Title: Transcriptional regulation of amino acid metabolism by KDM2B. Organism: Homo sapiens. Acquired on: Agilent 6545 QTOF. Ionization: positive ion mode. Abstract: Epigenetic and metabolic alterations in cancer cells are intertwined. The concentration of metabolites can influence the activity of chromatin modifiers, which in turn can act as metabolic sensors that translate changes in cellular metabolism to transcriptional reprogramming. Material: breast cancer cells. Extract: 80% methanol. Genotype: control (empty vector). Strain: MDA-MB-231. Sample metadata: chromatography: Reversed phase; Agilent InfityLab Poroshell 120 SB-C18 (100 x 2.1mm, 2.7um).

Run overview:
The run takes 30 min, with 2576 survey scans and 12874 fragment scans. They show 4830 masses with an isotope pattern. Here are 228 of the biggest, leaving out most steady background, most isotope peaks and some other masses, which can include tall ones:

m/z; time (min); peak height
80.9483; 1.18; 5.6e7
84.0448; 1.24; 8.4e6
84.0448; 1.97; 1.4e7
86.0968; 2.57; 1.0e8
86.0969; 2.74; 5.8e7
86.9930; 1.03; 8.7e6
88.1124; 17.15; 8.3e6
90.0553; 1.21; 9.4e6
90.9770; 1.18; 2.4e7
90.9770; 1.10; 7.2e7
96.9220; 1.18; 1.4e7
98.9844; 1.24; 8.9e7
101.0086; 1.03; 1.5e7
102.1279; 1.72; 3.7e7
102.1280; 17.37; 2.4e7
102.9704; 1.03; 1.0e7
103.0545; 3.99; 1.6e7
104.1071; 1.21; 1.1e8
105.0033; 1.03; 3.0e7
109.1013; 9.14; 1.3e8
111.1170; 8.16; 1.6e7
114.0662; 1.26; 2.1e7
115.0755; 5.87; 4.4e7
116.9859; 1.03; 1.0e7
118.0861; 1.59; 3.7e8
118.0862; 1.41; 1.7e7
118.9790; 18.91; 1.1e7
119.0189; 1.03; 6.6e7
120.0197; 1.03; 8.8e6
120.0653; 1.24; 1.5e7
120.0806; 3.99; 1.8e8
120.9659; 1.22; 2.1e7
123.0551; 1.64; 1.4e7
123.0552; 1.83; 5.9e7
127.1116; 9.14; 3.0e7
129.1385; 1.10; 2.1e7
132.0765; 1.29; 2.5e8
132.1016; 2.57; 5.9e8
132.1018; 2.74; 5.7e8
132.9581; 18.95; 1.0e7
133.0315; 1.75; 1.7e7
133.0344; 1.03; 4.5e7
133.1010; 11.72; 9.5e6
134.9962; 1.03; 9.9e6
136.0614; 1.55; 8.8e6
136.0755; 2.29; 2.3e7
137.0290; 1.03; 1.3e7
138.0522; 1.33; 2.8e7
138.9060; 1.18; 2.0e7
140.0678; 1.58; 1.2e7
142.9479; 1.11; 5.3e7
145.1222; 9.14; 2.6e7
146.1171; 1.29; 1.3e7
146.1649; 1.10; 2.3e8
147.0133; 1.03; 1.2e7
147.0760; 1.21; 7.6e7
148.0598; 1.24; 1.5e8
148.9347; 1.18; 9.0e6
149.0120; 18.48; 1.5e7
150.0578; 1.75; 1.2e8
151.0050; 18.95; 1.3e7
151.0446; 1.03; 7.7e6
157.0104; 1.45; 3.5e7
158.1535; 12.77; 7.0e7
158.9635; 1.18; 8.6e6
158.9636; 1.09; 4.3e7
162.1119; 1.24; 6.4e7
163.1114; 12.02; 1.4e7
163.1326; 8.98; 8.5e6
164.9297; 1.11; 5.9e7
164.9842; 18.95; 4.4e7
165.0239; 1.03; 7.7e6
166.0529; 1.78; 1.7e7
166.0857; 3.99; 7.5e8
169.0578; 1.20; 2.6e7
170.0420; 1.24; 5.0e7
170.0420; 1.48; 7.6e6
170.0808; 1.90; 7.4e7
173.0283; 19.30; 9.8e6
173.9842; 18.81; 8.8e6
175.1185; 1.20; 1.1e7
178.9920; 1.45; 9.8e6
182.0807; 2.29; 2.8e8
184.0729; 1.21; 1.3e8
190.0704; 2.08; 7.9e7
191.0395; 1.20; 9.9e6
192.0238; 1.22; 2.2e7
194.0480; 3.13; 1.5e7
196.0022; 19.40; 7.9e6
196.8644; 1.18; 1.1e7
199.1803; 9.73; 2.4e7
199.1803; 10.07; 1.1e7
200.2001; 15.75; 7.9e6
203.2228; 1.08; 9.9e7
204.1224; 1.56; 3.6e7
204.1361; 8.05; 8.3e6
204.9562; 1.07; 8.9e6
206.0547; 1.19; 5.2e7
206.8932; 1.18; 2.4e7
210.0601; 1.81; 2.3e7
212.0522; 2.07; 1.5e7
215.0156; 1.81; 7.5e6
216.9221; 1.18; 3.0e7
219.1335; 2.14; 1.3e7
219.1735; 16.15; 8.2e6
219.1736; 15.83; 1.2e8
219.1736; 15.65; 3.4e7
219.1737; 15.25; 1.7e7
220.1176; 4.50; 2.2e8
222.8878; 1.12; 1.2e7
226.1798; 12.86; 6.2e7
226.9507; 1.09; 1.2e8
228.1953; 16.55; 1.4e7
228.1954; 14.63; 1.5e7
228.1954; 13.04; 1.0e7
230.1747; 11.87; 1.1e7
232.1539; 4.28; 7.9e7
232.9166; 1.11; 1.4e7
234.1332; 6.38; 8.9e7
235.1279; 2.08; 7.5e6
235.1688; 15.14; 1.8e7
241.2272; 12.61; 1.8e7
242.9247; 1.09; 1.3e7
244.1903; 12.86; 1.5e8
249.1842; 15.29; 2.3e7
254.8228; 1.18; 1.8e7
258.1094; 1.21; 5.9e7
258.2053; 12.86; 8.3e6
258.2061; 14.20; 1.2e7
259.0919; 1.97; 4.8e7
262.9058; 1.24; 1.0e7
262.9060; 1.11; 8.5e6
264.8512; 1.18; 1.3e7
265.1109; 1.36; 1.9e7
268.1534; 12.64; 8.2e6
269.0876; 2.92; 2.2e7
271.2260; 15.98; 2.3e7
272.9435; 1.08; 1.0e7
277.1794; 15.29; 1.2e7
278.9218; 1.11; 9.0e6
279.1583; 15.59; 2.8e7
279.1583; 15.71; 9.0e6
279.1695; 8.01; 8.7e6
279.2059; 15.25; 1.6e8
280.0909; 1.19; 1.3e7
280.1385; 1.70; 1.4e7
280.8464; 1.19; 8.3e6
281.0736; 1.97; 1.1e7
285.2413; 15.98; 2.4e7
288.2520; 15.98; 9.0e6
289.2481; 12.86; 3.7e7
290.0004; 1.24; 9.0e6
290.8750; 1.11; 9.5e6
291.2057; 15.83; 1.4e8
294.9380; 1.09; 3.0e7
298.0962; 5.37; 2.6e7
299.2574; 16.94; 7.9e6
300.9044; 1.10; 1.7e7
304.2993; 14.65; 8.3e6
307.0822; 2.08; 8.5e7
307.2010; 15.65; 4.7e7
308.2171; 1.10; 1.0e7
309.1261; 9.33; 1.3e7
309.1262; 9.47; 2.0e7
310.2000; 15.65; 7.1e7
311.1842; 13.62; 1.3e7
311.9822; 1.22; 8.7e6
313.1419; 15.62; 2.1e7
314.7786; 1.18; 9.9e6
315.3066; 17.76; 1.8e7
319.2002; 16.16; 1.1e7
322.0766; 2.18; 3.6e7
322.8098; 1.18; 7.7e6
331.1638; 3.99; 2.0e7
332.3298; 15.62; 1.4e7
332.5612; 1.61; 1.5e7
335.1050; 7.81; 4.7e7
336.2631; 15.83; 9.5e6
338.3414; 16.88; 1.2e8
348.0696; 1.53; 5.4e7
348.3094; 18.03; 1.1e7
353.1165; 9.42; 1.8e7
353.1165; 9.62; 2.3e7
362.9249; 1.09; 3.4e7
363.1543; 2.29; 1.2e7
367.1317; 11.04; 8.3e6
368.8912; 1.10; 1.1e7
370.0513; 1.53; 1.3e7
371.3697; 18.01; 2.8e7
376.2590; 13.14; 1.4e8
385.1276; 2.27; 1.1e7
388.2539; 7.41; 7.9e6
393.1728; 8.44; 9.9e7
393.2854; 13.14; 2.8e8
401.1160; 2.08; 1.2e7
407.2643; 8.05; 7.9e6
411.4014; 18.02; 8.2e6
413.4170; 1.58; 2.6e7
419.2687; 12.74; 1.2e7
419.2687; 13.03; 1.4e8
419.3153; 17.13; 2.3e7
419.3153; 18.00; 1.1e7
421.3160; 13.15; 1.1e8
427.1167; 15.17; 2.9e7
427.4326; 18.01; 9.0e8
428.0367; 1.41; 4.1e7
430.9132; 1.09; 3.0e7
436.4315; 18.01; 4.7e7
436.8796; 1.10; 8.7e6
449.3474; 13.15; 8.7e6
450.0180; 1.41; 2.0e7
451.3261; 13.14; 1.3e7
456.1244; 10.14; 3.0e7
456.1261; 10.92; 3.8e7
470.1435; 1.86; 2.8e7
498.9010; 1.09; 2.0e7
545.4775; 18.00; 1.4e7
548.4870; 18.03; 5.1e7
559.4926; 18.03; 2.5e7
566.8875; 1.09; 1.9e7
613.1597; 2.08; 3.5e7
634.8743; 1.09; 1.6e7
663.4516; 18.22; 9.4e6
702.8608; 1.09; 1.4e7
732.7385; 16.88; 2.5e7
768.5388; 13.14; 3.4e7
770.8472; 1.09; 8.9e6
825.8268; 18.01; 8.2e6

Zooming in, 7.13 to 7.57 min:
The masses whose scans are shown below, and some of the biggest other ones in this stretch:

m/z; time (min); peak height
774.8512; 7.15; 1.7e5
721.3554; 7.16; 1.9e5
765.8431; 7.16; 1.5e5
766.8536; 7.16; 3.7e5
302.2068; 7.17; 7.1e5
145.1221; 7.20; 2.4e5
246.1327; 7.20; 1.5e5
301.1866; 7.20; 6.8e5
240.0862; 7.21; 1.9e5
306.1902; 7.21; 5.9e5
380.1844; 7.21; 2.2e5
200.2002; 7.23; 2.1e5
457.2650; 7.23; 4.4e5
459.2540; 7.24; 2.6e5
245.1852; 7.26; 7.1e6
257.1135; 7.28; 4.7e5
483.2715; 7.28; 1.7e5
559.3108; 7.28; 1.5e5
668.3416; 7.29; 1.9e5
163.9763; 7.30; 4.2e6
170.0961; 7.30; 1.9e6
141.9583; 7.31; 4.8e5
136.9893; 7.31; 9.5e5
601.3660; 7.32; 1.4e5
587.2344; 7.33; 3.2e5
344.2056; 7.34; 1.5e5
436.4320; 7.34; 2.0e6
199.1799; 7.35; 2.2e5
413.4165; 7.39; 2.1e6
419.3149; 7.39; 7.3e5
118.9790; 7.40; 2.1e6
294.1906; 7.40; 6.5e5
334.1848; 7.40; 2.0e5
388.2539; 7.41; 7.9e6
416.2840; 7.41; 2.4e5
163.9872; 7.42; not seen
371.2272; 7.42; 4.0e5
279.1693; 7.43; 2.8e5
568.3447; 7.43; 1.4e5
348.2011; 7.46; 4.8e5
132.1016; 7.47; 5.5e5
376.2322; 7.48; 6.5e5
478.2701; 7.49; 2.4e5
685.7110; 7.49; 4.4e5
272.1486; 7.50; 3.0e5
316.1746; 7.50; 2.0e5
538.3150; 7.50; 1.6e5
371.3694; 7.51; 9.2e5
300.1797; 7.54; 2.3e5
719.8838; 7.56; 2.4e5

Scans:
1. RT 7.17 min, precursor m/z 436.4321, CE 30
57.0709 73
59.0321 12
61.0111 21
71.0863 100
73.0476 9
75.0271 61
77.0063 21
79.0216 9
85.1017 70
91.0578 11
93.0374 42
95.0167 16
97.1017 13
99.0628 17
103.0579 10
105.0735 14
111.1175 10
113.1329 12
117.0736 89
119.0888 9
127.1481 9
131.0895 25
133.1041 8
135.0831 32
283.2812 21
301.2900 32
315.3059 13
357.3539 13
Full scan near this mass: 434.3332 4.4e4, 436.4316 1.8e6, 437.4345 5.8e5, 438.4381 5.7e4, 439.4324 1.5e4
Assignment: By mass alone: 127.1481 C9H19+, 113.1329 C8H17+, 111.1175 C8H15+, 97.1017 C7H13+, 85.1017 C6H13+, 71.0863 C5H11+.

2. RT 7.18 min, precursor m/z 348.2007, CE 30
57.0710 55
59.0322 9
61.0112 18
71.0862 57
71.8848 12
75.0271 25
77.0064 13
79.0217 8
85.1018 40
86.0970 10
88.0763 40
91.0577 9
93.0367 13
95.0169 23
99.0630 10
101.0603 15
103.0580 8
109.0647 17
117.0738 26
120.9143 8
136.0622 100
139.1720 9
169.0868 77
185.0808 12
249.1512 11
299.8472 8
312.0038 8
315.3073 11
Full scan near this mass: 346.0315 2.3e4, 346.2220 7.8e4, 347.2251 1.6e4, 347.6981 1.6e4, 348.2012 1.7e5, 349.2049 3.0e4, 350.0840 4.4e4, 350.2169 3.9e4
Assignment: Tentative composition C16H30NO7+. This spectrum alone may not be enough to confirm it. (p = 0.52).
Annotated peaks: 57.0710: C4H9+; 71.0862: C5H11+; 85.1018: C6H13+; 101.0603: C5H9O2+; 109.0647: C7H9O+; 169.0868: C9H13O3+; 185.0808: C9H13O4+

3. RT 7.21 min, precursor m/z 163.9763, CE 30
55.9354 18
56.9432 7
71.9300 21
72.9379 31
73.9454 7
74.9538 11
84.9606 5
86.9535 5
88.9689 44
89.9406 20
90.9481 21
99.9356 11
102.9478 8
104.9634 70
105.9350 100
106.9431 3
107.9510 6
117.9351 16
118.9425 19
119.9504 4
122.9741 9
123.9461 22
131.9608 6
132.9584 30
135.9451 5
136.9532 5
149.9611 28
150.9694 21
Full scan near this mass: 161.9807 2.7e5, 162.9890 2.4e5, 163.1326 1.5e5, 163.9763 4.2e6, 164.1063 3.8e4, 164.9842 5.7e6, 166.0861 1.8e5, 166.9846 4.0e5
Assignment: Likely inorganic or metal-containing ion. (p = 0.80)

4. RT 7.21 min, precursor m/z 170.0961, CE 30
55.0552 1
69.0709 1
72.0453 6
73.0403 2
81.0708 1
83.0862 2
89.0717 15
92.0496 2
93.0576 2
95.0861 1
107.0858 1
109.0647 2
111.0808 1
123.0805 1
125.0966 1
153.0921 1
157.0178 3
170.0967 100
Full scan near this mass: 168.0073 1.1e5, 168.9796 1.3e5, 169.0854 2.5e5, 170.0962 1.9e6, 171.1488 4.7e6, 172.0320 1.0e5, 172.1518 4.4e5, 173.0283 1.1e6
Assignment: Composition C12H12N+; not identified further.

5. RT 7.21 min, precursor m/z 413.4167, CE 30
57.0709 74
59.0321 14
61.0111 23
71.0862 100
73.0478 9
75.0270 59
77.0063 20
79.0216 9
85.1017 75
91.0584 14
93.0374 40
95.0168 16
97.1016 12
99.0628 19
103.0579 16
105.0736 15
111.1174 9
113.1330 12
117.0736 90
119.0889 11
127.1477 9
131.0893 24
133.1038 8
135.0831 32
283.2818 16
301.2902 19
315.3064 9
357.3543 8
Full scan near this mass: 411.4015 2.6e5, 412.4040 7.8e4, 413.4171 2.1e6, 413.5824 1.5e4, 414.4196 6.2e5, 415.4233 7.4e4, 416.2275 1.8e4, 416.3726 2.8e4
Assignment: By mass alone: 113.1330 C8H17+, 111.1174 C8H15+, 97.1016 C7H13+, 85.1017 C6H13+, 71.0862 C5H11+.

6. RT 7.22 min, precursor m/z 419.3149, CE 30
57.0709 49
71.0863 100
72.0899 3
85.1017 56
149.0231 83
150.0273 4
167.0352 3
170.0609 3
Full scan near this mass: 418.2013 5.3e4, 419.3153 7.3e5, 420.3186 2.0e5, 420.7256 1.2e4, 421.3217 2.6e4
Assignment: By mass alone: 85.1017 C6H13+, 71.0863 C5H11+.

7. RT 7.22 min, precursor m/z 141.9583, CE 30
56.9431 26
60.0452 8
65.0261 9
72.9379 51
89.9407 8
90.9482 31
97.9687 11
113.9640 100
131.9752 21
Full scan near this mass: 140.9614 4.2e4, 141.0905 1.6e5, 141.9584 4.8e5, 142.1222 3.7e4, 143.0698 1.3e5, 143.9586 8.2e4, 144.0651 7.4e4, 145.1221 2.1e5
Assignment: Likely inorganic or metal-containing ion. (p = 0.80)

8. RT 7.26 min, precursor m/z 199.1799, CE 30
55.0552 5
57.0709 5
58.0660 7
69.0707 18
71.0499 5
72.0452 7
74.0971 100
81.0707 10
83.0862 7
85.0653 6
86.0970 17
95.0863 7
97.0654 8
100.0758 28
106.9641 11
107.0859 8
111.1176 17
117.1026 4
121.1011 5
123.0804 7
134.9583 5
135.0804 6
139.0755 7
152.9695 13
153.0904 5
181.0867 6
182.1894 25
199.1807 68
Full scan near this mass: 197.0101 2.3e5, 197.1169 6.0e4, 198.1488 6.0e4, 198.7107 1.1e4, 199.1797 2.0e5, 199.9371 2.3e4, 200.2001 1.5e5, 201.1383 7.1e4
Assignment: Tentative composition C11H23N2O+. (p = 0.59).
Annotated peaks: 55.0552: C4H7+; 57.0709: C4H9+; 58.0660: C3H8N+; 69.0707: C5H9+; 71.0499: C4H7O+; 72.0452: C3H6NO+; 74.0971: C4H12N+; 81.0707: C6H9+; 83.0862: C6H11+; 85.0653: C5H9O+; 86.0970: C5H12N+; 95.0863: C7H11+; 97.0654: C6H9O+; 100.0758: C5H10NO+; 107.0859: C8H11+; 111.1176: C8H15+; 117.1026: C5H13N2O+; 121.1011: C9H13+; 199.1807: C11H23N2O+ precursor
Possible structures for C11H22N2O [M+H]+ (probability): 1,1-diethyl-3-(1-methylcyclopentyl)urea, CCN(CC)C(=O)NC1(C)CCCC1 5%; 2-(aminomethyl)-3-cyclopropyl-N,N-diethylpropanamide, CCN(CC)C(=O)C(CN)CC1CC1 4%; 3-cyclohexyl-1,1-diethylurea, CCN(CC)C(=O)NC1CCCCC1 3%; something else 88%

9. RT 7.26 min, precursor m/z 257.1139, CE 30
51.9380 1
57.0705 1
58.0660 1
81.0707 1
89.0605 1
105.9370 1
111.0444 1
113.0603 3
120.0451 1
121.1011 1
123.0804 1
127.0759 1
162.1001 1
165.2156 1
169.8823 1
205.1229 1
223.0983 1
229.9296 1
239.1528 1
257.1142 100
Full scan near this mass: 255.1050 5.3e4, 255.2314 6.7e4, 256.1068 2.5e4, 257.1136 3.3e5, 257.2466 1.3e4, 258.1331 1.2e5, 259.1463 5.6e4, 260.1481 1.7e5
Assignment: By mass alone: 127.0759 C7H11O2+, 123.0804 C8H11O+, 121.1011 C9H13+, 113.0603 C6H9O2+, 111.0444 C6H7O2+, 89.0605 C4H9O2+, 57.0705 C4H9+. Often a marker: 89.0605 (polyethylene glycol unit); isomers are possible.

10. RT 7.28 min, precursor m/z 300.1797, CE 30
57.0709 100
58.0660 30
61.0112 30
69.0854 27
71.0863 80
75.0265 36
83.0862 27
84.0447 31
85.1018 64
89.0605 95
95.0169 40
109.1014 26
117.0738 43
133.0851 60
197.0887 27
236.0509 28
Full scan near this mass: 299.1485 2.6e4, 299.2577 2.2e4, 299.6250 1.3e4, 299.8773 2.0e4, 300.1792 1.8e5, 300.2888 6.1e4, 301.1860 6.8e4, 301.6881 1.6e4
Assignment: Tentative composition C15H26NO5+. (p = 0.59).
Annotated peaks: 57.0709: C4H9+; 58.0660: C3H8N+; 71.0863: C5H11+; 83.0862: C6H11+; 84.0447: C4H6NO+; 85.1018: C6H13+; 89.0605: C4H9O2+; 109.1014: C8H13+

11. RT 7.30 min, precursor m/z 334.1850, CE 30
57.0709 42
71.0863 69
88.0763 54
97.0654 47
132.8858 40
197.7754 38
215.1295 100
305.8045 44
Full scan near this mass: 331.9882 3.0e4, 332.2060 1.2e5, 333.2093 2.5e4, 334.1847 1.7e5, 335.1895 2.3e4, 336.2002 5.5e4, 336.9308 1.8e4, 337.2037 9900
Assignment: Tentative composition C15H28NO7+. A better scan would help confirm this. (p = 0.76).
Annotated peaks: 57.0709: C4H9+; 71.0863: C5H11+; 88.0763: C4H10NO+; 97.0654: C6H9O+; 215.1295: C11H19O4+

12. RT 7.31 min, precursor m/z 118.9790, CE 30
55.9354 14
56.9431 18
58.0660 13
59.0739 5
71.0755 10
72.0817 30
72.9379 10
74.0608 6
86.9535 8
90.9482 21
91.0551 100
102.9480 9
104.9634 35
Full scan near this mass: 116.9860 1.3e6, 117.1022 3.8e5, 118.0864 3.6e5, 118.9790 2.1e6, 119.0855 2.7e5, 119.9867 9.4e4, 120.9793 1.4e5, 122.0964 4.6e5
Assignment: Likely inorganic or metal-containing ion. A better scan would help confirm this. (p = 0.78)

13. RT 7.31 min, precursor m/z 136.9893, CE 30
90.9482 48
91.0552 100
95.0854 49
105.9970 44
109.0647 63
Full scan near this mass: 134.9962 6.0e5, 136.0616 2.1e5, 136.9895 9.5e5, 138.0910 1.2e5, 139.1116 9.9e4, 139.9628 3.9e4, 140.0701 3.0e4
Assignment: Reads as iron adduct ion (FeC2H9O3+). A better scan would help confirm this. (p = 0.93)

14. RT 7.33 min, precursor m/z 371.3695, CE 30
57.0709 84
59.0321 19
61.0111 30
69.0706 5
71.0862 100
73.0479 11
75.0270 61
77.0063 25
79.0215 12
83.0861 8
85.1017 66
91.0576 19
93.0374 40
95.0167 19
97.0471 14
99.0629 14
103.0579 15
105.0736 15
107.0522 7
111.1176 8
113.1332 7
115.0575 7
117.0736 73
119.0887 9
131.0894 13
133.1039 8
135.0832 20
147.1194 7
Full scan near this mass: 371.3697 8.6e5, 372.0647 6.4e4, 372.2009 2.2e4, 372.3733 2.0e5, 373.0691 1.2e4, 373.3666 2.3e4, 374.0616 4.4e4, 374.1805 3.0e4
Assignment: By mass alone: 113.1332 C8H17+, 111.1176 C8H15+, 85.1017 C6H13+, 83.0861 C6H11+, 71.0862 C5H11+, 69.0706 C5H9+.

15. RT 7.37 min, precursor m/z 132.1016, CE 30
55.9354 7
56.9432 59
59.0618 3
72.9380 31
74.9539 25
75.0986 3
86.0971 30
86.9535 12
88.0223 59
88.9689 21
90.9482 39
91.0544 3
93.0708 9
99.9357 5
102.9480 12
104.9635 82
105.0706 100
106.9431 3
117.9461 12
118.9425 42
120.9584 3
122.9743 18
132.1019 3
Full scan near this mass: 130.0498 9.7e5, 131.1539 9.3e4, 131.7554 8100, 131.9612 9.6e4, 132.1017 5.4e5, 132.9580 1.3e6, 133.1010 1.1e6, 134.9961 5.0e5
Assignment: Composition C6H14NO2+; not identified further. Some main peaks are unassigned, so the spectrum may be mixed.

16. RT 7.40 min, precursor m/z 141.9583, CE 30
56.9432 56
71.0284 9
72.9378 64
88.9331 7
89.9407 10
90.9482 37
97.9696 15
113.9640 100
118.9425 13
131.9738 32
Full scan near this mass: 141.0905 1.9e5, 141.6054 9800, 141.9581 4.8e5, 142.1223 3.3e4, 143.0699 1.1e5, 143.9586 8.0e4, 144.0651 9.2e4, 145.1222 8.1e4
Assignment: Likely inorganic or metal-containing ion. (p = 0.80)

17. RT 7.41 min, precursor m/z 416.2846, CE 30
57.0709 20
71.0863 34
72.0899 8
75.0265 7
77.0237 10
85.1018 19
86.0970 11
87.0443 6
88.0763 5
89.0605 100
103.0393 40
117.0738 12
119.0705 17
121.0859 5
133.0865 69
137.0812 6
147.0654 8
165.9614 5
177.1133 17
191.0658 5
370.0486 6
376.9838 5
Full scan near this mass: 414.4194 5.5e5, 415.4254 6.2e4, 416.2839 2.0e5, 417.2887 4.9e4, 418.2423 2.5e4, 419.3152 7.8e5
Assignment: C18H42NO9+; most likely C18H38O9 as [M+NH4]+. No structure assigned. (p = 0.72).
Annotated peaks: 57.0709: C4H9+; 71.0863: C5H11+; 77.0237: C2H5O3+; 85.1018: C6H13+; 87.0443: C4H7O2+; 89.0605: C4H9O2+; 103.0393: C4H7O3+; 119.0705: C5H11O3+; 121.0859: C5H13O3+; 133.0865: C6H13O3+; 137.0812: C5H13O4+; 147.0654: C6H11O4+; 177.1133: C8H17O4+

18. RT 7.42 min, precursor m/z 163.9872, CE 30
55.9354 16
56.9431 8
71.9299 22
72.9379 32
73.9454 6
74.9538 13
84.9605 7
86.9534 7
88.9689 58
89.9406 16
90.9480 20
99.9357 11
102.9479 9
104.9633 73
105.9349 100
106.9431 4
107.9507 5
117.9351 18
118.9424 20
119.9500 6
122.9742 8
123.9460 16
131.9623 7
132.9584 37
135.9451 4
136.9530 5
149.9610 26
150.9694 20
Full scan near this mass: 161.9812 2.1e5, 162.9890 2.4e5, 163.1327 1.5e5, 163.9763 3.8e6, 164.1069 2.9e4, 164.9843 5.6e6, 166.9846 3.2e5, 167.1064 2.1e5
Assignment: Likely inorganic or metal-containing ion. (p = 0.80)

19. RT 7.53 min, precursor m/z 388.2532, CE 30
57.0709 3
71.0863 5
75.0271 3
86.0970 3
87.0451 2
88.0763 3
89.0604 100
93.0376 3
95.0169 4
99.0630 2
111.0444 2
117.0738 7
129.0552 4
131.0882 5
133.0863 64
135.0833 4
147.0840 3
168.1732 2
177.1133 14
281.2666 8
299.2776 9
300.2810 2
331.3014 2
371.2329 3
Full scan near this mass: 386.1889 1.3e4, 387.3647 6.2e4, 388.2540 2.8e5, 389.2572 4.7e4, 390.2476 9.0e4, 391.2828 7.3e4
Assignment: [M+NH4]+ of C16H34O9, probably Octaethylene glycol, OCCOCCOCCOCCOCCOCCOCCOCCO. (p = 0.87). Likely class: Organooxygen compounds.
Annotated peaks: 71.0863: C5H11+; 89.0604: C4H9O2+ from *CCOCCO; 129.0552: C6H9O3+; 133.0863: C6H13O3+ from *CCOCCOCCO; 177.1133: C8H17O4+ from *CCOCCOCCOCCO
Possible structures for C16H34O9 [M+NH4]+ (probability): Octaethylene glycol, OCCOCCOCCOCCOCCOCCOCCOCCO 87%; something else 13%

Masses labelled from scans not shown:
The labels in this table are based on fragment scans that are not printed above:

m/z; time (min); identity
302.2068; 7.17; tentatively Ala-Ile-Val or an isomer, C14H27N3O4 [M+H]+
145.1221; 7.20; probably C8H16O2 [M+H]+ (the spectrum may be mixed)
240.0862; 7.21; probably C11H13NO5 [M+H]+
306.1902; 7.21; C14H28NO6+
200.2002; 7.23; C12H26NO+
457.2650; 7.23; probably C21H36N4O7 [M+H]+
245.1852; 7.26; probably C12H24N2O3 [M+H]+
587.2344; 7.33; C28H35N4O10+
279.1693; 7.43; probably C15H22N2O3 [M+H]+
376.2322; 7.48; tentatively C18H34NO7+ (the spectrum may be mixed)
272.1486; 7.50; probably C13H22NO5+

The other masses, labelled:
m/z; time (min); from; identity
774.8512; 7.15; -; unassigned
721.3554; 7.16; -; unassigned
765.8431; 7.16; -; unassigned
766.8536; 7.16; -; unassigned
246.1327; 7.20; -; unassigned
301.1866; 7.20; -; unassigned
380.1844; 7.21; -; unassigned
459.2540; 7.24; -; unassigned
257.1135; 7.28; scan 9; unassigned
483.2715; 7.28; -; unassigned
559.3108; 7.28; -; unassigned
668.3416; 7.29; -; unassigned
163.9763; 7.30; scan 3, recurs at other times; probably an inorganic or metal-containing ion (perhaps background, or a peak's tail)
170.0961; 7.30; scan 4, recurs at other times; probably C12H12N+ (perhaps background, or a peak's tail)
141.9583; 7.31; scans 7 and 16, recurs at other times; probably an inorganic or metal-containing ion (perhaps background, or a peak's tail)
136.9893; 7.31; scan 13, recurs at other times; probably an iron adduct ion (perhaps background, or a peak's tail)
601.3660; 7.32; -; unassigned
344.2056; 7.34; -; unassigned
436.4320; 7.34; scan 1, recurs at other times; unassigned (perhaps background, or a peak's tail)
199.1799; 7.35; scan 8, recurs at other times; tentatively C11H23N2O+ (perhaps background, or a peak's tail)
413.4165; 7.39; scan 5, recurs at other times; unassigned (perhaps background, or a peak's tail)
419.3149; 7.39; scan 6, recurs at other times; unassigned (perhaps background, or a peak's tail)
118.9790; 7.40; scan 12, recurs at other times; probably an inorganic or metal-containing ion (perhaps background, or a peak's tail)
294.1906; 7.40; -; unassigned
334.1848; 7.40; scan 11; tentatively C15H28NO7+
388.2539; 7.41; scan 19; likely Octaethylene glycol, C16H34O9 [M+NH4]+, usually a lab contaminant
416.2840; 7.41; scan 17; probably C18H38O9 [M+NH4]+
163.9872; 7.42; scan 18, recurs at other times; probably an inorganic or metal-containing ion (not in the survey scan, so doubtful) (perhaps background, or a peak's tail)
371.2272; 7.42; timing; probably [M+H]+ of the molecule that gives 388.2539 (likely Octaethylene glycol), usually a lab contaminant
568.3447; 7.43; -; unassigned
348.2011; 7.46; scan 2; tentatively C16H30NO7+
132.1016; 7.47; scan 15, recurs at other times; probably C6H14NO2+ (the spectrum may be mixed) (perhaps background, or a peak's tail)
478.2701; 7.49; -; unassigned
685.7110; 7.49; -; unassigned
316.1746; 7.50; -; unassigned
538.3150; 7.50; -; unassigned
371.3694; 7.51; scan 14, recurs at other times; unassigned (perhaps background, or a peak's tail)
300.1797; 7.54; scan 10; tentatively C15H26NO5+
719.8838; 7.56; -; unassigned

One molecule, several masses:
- At 7.41 min, 2 masses probably come from one molecule, likely Octaethylene glycol (C16H34O9), usually a lab contaminant: 388.2539 [M+NH4]+ and 371.2272 [M+H]+.